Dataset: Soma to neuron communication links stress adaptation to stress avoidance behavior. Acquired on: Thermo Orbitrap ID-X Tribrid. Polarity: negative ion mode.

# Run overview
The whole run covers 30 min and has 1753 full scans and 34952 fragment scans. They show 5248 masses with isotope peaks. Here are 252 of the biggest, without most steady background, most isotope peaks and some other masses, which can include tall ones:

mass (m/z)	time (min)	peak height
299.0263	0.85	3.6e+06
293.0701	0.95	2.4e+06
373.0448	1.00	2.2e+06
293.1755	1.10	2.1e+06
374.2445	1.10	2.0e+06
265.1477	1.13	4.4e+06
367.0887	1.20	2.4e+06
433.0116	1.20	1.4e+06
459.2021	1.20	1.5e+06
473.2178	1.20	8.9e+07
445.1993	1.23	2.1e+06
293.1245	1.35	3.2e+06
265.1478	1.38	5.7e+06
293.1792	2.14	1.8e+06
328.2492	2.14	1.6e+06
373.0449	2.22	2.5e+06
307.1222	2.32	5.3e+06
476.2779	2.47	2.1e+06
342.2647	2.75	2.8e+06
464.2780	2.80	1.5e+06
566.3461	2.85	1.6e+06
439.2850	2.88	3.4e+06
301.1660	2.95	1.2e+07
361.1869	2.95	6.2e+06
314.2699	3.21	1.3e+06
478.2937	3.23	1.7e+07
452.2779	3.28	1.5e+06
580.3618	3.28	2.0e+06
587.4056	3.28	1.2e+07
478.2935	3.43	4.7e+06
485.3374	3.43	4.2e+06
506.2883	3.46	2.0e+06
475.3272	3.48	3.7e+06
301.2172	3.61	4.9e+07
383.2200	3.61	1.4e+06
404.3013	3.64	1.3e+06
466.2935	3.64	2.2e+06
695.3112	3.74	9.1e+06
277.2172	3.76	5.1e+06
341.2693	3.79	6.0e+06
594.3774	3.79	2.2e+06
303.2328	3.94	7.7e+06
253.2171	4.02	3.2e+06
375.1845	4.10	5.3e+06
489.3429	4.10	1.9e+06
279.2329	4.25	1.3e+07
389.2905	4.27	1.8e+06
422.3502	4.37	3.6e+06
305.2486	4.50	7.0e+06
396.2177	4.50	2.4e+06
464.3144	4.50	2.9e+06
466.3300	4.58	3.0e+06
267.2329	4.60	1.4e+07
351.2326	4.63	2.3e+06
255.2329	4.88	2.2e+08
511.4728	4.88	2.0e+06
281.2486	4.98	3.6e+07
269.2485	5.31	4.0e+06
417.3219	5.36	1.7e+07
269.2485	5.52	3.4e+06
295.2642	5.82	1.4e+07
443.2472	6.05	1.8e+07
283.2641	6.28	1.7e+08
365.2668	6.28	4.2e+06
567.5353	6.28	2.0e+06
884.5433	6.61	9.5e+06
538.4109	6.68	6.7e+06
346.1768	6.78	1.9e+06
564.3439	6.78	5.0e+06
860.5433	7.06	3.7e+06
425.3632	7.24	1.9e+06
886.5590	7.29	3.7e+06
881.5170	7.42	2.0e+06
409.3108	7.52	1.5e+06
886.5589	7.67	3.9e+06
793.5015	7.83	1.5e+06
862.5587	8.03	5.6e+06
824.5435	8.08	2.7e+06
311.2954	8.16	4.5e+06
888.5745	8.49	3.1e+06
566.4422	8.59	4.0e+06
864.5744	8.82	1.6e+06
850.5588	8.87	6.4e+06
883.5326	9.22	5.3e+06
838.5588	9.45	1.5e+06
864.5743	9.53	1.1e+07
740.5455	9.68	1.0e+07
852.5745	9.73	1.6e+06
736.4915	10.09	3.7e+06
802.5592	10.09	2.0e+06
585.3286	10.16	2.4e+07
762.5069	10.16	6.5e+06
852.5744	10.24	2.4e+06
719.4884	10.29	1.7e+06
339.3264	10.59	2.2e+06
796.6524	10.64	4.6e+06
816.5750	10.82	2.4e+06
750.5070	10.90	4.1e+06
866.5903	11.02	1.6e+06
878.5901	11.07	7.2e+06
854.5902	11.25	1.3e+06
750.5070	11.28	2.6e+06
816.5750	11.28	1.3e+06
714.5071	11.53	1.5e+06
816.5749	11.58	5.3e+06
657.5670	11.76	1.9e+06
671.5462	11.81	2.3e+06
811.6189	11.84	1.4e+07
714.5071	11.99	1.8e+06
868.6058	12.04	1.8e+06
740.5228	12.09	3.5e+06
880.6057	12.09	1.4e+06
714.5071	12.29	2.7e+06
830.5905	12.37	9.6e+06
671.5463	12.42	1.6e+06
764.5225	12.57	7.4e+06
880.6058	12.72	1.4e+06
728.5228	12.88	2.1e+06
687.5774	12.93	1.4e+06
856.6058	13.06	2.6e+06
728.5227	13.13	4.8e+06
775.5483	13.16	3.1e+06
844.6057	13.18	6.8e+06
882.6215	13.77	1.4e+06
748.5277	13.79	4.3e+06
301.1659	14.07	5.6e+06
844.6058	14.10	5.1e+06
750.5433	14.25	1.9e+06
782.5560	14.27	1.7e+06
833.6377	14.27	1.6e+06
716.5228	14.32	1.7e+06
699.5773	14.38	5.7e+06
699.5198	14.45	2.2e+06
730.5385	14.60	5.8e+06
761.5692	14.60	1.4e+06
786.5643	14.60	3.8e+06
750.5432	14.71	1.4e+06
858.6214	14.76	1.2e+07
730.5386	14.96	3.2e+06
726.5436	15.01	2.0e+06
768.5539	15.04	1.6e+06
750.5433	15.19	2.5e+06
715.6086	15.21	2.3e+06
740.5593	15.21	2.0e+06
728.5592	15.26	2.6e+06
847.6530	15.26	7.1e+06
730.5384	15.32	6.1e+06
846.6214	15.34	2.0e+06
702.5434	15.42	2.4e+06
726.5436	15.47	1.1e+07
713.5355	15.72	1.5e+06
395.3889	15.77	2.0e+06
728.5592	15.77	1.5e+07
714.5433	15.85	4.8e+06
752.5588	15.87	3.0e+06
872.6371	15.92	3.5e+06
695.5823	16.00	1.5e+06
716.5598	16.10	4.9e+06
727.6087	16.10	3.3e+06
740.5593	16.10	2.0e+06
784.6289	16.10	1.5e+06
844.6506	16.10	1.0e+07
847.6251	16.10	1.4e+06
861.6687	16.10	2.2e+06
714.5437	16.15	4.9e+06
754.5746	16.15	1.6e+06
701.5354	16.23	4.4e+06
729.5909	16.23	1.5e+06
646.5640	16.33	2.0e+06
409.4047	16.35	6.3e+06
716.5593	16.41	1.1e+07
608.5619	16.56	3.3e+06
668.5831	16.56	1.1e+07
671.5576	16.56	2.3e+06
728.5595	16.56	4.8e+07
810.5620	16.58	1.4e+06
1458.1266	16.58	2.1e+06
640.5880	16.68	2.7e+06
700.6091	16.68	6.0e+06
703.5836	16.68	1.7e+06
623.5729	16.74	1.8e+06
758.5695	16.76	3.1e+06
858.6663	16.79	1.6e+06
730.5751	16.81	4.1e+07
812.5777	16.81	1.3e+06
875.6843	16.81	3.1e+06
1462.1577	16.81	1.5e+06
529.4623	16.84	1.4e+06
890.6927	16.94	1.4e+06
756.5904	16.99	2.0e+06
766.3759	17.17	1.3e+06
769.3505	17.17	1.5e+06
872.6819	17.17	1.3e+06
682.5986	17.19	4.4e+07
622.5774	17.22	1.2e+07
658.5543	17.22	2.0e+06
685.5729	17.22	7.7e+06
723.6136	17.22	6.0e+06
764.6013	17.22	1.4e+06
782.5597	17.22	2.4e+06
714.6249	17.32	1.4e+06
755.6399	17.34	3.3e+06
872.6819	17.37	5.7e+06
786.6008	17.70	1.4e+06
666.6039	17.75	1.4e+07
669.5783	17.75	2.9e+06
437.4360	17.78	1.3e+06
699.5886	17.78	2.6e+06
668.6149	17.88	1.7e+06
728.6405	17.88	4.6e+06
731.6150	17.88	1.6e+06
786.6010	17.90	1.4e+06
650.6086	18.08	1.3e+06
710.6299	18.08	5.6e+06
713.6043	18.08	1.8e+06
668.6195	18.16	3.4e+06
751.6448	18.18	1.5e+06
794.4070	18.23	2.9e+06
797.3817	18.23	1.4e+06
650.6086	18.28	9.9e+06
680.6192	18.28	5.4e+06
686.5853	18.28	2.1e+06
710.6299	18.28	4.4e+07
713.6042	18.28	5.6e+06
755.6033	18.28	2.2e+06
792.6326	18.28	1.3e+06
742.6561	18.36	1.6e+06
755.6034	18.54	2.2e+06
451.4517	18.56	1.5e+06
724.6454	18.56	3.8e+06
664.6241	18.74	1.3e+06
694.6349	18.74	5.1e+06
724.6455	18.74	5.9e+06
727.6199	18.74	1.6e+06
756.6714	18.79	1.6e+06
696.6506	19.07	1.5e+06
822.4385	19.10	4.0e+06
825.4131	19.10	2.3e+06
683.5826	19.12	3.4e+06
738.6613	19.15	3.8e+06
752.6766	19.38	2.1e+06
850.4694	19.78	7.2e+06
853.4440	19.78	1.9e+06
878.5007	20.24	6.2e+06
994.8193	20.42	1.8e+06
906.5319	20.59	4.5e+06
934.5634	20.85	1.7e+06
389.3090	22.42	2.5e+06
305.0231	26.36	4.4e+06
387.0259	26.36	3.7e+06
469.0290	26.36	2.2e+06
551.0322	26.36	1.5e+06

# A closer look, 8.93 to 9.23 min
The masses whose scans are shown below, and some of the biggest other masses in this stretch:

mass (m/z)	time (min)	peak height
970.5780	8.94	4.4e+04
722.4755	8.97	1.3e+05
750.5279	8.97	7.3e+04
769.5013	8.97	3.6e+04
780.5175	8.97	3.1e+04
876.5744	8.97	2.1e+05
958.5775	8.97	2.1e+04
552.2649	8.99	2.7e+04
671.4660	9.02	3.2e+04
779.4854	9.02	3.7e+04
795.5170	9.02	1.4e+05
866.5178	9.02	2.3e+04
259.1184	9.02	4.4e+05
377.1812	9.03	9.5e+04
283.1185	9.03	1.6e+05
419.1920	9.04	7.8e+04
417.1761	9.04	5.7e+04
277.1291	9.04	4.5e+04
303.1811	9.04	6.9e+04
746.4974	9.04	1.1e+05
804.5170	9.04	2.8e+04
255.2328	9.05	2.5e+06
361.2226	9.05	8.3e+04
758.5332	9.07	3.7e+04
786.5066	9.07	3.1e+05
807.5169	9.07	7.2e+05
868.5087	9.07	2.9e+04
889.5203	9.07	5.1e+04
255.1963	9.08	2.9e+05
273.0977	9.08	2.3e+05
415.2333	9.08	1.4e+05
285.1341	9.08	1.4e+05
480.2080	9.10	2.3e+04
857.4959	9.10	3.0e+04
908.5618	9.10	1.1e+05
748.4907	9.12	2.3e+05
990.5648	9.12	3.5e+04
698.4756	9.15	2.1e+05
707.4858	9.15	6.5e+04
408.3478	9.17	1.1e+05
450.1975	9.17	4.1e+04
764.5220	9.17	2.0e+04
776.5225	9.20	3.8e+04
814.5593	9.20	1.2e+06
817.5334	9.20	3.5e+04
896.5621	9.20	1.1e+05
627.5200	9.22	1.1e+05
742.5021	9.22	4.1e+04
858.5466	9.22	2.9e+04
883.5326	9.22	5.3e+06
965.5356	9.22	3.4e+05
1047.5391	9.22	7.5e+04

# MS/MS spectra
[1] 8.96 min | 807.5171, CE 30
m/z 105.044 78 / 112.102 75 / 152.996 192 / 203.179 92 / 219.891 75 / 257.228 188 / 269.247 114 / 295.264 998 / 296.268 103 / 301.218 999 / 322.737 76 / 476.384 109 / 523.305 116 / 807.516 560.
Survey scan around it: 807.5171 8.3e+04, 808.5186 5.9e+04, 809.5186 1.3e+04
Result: [M-H]- of PG 19:1_20:5, C45H77O10P (rule-based lipid annotation).
Peaks:
- 152.996 C3H6O5P-
- 257.228 C19H29-
- 295.264 C19H35O2-
- 301.218 C20H29O2-
- 523.305 C25H48O9P-
- 807.516 C45H76O10P- (precursor)

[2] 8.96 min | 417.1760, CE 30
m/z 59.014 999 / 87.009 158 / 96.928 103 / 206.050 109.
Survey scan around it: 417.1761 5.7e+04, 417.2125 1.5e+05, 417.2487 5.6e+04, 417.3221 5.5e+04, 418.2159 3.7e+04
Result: Ion formula C19H29O10-; adduct and structure open. (p = 0.90).
Peaks:
- 59.014 C2H3O2-
- 87.009 C3H3O3-

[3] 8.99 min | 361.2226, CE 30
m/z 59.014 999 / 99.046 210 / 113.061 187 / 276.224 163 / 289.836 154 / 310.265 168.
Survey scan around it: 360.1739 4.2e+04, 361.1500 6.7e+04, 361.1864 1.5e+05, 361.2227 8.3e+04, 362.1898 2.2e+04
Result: Ion formula C18H33O7-; adduct and structure open. (p = 0.97).
Peaks:
- 59.014 C2H3O2-
- 99.046 C5H7O2-
- 113.061 C6H9O2-

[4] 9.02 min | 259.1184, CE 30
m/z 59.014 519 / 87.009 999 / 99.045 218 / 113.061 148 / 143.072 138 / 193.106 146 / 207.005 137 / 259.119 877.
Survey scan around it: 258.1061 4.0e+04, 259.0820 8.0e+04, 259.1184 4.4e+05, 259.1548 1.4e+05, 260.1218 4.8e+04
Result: Ion formula C12H19O6-; adduct and structure open. (p = 1.00).
Peaks:
- 59.014 C2H3O2-
- 87.009 C3H3O3-
- 99.045 C5H7O2-
- 113.061 C6H9O2-
- 143.072 C7H11O3-
- 259.119 C12H19O6- (precursor)

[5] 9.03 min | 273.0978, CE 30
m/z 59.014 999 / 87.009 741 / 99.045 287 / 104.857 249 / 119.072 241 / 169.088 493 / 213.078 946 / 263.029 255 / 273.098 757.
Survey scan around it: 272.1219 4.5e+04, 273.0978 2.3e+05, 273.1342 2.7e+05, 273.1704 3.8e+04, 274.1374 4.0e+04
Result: Ion formula C12H17O7-; adduct and structure open. (p = 0.99).
Peaks:
- 59.014 C2H3O2-
- 87.009 C3H3O3-
- 99.045 C5H7O2-
- 119.072 C5H11O3-
- 169.088 C9H13O3-
- 273.098 C12H17O7- (precursor)

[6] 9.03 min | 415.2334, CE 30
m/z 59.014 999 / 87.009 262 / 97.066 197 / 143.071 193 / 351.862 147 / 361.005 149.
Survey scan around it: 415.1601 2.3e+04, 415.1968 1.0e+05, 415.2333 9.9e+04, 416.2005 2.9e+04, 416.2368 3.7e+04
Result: Ion formula C21H35O8-; adduct and structure open. (p = 0.98).
Peaks:
- 59.014 C2H3O2-
- 87.009 C3H3O3-
- 97.066 C6H9O-
- 143.071 C7H11O3-

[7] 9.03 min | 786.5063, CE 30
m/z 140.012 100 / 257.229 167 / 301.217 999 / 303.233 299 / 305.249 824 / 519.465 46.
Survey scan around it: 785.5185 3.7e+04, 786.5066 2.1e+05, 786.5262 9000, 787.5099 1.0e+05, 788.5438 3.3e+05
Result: PE 40:8, C45H74NO8P, [M-H]-; phosphatidylethanolamine by its class-specific fragments.
Peaks:
- 140.012 C2H7NO4P-
- 301.217 C20H29O2-
- 303.233 C20H31O2-
- 305.249 C20H33O2-

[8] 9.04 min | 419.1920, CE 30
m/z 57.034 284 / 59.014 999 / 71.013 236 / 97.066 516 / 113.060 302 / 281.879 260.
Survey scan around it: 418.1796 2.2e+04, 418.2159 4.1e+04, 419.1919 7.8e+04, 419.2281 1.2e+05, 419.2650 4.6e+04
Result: Tentative composition C19H31O10-. This scan alone may not settle the call. (p = 0.90) The spectrum may be mixed.
Peaks:
- 57.034 C3H5O-
- 59.014 C2H3O2-
- 97.066 C6H9O-
- 113.060 C6H9O2-

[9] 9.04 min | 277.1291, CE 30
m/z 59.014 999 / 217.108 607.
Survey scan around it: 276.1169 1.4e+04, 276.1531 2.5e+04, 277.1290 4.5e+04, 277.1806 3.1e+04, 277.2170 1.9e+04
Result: Ion formula C12H21O7-; adduct and structure open. (p = 0.94).
Peaks:
- 59.014 C2H3O2-
- 217.108 C10H17O5-

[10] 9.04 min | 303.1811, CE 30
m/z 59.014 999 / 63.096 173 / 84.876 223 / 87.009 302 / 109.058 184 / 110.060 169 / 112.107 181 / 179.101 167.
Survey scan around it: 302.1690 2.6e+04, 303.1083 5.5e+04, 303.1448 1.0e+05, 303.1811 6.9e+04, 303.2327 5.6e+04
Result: Tentative composition C15H27O6-. (p = 0.59) The spectrum may be mixed.
Peaks:
- 59.014 C2H3O2-
- 87.009 C3H3O3-

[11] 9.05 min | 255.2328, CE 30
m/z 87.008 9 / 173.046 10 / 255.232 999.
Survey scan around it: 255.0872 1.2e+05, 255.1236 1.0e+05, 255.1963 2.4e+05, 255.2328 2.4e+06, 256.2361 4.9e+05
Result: Tentative composition C16H31O2-. This scan alone may not settle the call.

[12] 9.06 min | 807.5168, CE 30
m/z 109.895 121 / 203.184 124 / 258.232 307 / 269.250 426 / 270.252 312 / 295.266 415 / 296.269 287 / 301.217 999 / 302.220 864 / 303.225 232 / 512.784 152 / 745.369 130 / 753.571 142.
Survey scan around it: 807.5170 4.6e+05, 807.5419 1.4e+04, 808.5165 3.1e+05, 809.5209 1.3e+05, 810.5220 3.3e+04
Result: Tentative composition C45H76O10P-.

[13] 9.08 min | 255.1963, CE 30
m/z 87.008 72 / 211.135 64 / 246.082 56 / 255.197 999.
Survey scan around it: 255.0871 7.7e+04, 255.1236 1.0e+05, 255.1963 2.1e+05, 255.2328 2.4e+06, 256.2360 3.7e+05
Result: Tentative composition C15H27O3-. The spectrum may be mixed.

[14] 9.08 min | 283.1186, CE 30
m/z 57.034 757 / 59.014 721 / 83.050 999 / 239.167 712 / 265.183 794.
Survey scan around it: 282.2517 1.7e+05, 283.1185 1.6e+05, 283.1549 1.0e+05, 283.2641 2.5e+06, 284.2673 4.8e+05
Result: Tentative composition C14H19O6-. (p = 0.81) The spectrum may be mixed.
Peaks:
- 57.034 C3H5O-
- 59.014 C2H3O2-
- 83.050 C5H7O-

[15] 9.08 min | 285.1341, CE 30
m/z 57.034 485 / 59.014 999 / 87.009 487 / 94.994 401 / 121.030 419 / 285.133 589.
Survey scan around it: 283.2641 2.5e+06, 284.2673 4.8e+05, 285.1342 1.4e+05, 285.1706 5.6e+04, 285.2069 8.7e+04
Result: Tentative composition C14H21O6-. (p = 0.54) The spectrum may be mixed.
Peaks:
- 57.034 C3H5O-
- 59.014 C2H3O2-
- 87.009 C3H3O3-
- 121.030 C7H5O2-
- 285.133 C14H21O6- (precursor)

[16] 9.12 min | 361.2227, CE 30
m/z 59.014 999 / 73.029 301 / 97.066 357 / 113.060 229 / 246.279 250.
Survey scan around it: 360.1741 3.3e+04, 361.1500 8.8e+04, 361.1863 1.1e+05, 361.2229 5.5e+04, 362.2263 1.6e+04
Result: Ion formula C18H33O7-; adduct and structure open. (p = 0.96).
Peaks:
- 59.014 C2H3O2-
- 73.029 C3H5O2-
- 97.066 C6H9O-
- 113.060 C6H9O2-

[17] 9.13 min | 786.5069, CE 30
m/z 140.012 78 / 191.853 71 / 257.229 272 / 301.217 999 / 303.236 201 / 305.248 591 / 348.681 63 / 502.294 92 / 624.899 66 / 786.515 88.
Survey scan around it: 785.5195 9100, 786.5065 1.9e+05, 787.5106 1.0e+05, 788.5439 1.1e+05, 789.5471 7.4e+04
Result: Lipid: PE 20:3_20:5 (C45H74NO8P, [M-H]-). Double-bond positions are not determined.
Peaks:
- 140.012 C2H7NO4P-
- 301.217 C20H29O2-
- 305.248 C20H33O2-
- 502.294 C25H45NO7P-
- 786.515 C45H73NO8P- (precursor)

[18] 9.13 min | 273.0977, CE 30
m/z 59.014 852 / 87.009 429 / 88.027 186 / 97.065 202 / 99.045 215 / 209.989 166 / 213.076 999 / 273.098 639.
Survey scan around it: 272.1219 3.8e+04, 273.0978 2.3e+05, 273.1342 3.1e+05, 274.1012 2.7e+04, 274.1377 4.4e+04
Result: Ion formula C12H17O7-; adduct and structure open. (p = 0.99).
Peaks:
- 59.014 C2H3O2-
- 87.009 C3H3O3-
- 97.065 C6H9O-
- 99.045 C5H7O2-
- 213.076 C10H13O5-
- 273.098 C12H17O7- (precursor)

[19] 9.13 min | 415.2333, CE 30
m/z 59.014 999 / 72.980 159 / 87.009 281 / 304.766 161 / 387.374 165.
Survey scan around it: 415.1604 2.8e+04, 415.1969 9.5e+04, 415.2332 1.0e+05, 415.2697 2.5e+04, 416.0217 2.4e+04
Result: Ion formula C21H35O8-; adduct and structure open. (p = 0.93).
Peaks:
- 59.014 C2H3O2-
- 87.009 C3H3O3-

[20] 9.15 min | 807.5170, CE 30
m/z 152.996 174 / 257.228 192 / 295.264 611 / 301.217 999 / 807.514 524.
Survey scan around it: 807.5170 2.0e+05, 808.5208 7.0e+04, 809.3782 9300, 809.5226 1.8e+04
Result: C45H76O10P-; most likely C45H77O10P as [M-H]-. No structure assigned. (p = 0.99). Likely class: Glycerophospholipids.
Peaks:
- 152.996 C3H6O5P-
- 257.228 C19H29-
- 295.264 C19H35O2-
- 301.217 C20H29O2-
- 807.514 C45H76O10P- (precursor)

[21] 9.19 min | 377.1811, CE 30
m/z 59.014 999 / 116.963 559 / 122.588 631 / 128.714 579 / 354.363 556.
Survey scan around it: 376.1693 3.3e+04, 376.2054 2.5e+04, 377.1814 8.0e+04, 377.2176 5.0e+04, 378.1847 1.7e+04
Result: Tentative composition C17H29O9-. This scan alone may not settle the call. Much of the strong signal is not assigned to this ion.

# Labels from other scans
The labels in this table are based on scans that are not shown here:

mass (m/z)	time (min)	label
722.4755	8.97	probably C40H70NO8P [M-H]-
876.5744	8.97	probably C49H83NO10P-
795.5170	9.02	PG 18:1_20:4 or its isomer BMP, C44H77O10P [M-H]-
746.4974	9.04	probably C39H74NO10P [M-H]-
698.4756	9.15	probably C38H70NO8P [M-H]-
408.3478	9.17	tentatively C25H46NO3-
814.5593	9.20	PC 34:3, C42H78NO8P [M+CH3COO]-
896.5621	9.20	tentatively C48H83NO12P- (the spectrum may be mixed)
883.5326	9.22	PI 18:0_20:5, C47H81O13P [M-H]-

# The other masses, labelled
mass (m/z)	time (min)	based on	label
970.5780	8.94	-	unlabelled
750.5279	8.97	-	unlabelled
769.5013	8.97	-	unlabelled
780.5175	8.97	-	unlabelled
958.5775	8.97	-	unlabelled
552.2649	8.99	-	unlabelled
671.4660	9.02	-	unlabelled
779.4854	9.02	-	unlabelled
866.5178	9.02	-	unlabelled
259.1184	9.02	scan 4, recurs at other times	C12H19O6- (perhaps background, or a peak's tail)
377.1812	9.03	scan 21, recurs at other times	tentatively C17H29O9- (the spectrum may be mixed) (perhaps background, or a peak's tail)
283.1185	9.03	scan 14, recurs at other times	tentatively C14H19O6- (the spectrum may be mixed) (perhaps background, or a peak's tail)
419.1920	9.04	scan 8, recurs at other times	tentatively C19H31O10- (the spectrum may be mixed) (perhaps background, or a peak's tail)
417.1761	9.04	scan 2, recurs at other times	C19H29O10- (perhaps background, or a peak's tail)
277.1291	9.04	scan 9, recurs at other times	C12H21O7- (perhaps background, or a peak's tail)
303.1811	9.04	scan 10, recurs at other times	tentatively C15H27O6- (the spectrum may be mixed) (perhaps background, or a peak's tail)
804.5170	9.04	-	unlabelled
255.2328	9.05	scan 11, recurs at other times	tentatively C16H31O2- (perhaps background, or a peak's tail)
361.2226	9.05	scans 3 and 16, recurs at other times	C18H33O7- (perhaps background, or a peak's tail)
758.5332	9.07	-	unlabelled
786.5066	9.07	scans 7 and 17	PE 40:8, C45H74NO8P [M-H]-
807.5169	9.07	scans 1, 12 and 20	PG 19:1_20:5 or its isomer BMP, C45H77O10P [M-H]-
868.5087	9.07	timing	probably [M-H+CH3COONa]- of the molecule that gives 786.5066 (PE 40:8)
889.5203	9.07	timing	probably [M-H+CH3COONa]- of the molecule that gives 807.5169 (PG 19:1_20:5 or its isomer BMP)
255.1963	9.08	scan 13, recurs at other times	tentatively C15H27O3- (the spectrum may be mixed) (perhaps background, or a peak's tail)
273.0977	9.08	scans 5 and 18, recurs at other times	C12H17O7- (perhaps background, or a peak's tail)
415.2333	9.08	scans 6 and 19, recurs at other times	C21H35O8- (perhaps background, or a peak's tail)
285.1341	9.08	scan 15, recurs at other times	tentatively C14H21O6- (the spectrum may be mixed) (perhaps background, or a peak's tail)
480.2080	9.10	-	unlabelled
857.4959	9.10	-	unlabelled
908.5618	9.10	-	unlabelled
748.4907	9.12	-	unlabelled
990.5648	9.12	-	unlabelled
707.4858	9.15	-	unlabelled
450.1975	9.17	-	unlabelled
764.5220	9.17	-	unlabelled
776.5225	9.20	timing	probably [M+Na-2H]- of the molecule that gives 814.5593 (PC 34:3)
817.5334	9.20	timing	probably [M+NO3]- of the molecule that gives 814.5593 (PC 34:3)
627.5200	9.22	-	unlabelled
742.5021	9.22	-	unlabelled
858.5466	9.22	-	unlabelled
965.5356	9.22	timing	probably [M-H+CH3COONa]- of the molecule that gives 883.5326 (PI 18:0_20:5)
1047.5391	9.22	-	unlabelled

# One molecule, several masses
- At 9.07 min, 2 masses probably come from one molecule, PG 19:1_20:5 or its isomer BMP (C45H77O10P): 807.5169 [M-H]- and 889.5203 [M-H+CH3COONa]-.
- At 9.07 min, 2 masses probably come from one molecule, PE 40:8 (C45H74NO8P): 786.5066 [M-H]- and 868.5087 [M-H+CH3COONa]-.
- At 9.20 min, 3 masses probably come from one molecule, PC 34:3 (C42H78NO8P): 814.5593 [M+CH3COO]-, 817.5334 [M+NO3]- and 776.5225 [M+Na-2H]-.
- At 9.22 min, 2 masses probably come from one molecule, PI 18:0_20:5 (C47H81O13P): 883.5326 [M-H]- and 965.5356 [M-H+CH3COONa]-.